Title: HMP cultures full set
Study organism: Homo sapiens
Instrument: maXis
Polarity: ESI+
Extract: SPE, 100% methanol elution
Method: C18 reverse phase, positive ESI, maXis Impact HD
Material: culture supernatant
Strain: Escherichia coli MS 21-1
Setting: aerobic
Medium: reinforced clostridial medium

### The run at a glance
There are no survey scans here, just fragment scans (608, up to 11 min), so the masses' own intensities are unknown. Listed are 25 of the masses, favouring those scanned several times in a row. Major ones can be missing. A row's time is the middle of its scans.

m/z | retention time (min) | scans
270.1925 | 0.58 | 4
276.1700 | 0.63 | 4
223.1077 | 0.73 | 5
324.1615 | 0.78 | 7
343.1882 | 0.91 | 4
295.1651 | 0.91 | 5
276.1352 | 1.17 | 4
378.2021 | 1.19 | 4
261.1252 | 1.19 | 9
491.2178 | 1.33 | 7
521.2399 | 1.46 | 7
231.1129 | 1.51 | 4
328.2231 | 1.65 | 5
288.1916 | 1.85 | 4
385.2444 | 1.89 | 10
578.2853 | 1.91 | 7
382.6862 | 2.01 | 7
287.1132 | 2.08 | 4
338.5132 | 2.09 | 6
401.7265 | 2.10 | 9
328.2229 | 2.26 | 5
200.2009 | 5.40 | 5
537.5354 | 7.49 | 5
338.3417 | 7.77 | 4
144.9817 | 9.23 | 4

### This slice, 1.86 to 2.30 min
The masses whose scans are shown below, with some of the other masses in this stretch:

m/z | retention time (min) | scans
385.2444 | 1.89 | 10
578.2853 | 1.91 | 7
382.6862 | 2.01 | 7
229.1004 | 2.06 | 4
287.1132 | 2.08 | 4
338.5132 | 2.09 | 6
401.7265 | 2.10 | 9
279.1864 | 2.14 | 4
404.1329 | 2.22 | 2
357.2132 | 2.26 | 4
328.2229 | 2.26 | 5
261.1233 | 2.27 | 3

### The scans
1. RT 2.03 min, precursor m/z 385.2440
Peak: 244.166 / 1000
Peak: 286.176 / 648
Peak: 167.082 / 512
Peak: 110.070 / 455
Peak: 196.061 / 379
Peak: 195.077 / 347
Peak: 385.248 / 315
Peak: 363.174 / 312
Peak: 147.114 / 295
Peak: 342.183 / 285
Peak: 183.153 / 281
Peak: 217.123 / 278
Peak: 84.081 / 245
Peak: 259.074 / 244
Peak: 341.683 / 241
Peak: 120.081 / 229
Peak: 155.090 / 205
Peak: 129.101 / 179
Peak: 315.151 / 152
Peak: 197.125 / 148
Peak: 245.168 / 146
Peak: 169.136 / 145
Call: Likely formula C18H32N4O5 ([M+H]+, ion C18H33N4O5+). Estimated probability 0.91.
Annotated peaks:
- 84.081 = C5H10N+
- 110.070 = C5H8N3+
- 129.101 = C6H13N2O+
- 147.114 = C6H15N2O2+
- 167.082 = C8H11N2O2+
- 195.077 = C9H11N2O3+
- 196.061 = C12H8N2O+•
- 197.125 = C5H17N4O4+
- 244.166 = C11H22N3O3+
- 286.176 = C13H24N3O4+ loss of C5H9NO
- 385.248 = C18H33N4O5+ precursor

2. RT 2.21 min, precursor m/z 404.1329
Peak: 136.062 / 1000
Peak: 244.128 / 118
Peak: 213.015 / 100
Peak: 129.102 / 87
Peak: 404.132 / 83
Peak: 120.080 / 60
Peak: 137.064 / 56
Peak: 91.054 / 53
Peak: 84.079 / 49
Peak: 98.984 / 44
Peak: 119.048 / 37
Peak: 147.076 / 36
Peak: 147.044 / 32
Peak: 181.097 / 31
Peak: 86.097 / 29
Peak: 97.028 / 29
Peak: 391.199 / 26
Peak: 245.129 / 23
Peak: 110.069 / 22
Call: Likely formula C14H22N5O7P ([M+H]+, ion C14H23N5O7P+). Estimated probability 0.96. Likely class: Purine nucleotides.
Annotated peaks:
- 84.079 = C5H10N+
- 91.054 = C7H7+
- 129.102 = C6H13N2O+
- 404.132 = C14H23N5O7P+ precursor

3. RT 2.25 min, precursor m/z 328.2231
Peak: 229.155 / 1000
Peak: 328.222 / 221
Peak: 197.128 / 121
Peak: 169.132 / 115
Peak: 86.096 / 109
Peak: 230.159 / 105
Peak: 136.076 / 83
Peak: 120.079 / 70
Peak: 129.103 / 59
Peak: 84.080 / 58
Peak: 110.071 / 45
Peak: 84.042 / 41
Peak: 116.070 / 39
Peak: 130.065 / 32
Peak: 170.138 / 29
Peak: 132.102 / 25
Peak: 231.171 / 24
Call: Likely formula C16H29N3O4 ([M+H]+, ion C16H30N3O4+). Estimated probability 0.98. Likely class: Carboxylic acids and derivatives.
Annotated peaks:
- 84.080 = C5H10N+
- 86.096 = C5H12N+
- 110.071 = C5H8N3+
- 136.076 = C8H10NO+
- 197.128 = C10H17N2O2+
- 229.155 = C11H21N2O3+ loss of C5H9NO
- 328.222 = C16H30N3O4+ precursor
Structure candidates for C16H29N3O4 [M+H]+, most likely first:
- Diprotin B, CC(C)CC(NC(=O)C1CCCN1C(=O)C(N)C(C)C)C(=O)O 0.44
- CCC(C)C(NC(=O)C1CCCN1C(=O)C(N)C(C)C)C(=O)O 0.30
- not listed 0.26

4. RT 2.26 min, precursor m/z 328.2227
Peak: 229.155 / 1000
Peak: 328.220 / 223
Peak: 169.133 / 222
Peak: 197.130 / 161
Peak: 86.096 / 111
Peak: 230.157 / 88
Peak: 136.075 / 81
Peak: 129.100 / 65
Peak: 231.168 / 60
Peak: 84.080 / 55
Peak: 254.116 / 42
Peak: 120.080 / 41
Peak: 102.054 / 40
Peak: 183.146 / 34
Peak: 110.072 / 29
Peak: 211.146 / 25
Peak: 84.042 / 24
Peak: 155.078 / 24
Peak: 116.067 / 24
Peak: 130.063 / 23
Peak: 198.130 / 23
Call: Likely formula C16H29N3O4 ([M+H]+, ion C16H30N3O4+). Estimated probability 0.98. Likely class: Carboxylic acids and derivatives.
Annotated peaks:
- 84.080 = C5H10N+
- 86.096 = C5H12N+
- 136.075 = C8H10NO+
- 169.133 = C9H17N2O+
- 229.155 = C11H21N2O3+ loss of C5H9NO
- 328.220 = C16H30N3O4+ precursor
Structure candidates for C16H29N3O4 [M+H]+, most likely first:
- Diprotin B, CC(C)CC(NC(=O)C1CCCN1C(=O)C(N)C(C)C)C(=O)O 0.44
- CCC(C)C(NC(=O)C1CCCN1C(=O)C(N)C(C)C)C(=O)O 0.30
- not listed 0.26

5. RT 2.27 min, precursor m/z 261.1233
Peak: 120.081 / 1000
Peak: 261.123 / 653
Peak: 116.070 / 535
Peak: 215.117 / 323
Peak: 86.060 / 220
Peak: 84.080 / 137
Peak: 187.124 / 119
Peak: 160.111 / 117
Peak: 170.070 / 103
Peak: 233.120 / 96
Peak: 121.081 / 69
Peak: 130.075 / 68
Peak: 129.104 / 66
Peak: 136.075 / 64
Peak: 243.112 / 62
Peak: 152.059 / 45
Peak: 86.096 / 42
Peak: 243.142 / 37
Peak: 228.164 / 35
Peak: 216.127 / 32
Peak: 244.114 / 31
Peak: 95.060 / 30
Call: The ion is C14H17N2O3+. Estimated probability 1.00. Likely class: Carboxylic acids and derivatives.
Annotated peaks:
- 84.080 = C5H10N+
- 86.060 = C4H8NO+
- 86.096 = C5H12N+
- 116.070 = C5H10NO2+
- 136.075 = C8H10NO+
- 160.111 = C11H14N+
- 187.124 = C12H15N2+ loss of C2H2O3
- 215.117 = C13H15N2O+ loss of CH2O2
- 243.112 = C14H15N2O2+ loss of H2O
- 261.123 = C14H17N2O3+ precursor

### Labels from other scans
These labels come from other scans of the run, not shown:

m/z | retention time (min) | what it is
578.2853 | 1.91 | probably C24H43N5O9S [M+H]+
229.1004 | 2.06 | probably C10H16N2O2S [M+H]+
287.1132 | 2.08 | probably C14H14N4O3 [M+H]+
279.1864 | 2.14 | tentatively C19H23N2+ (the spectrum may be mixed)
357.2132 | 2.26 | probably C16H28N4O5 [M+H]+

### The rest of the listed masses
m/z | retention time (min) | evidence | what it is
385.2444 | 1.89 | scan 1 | probably C18H32N4O5 [M+H]+
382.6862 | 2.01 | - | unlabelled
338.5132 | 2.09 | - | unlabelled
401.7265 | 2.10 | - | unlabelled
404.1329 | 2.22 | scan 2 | probably C14H22N5O7P [M+H]+
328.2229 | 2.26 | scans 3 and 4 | probably C16H29N3O4 [M+H]+
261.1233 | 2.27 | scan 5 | C14H17N2O3+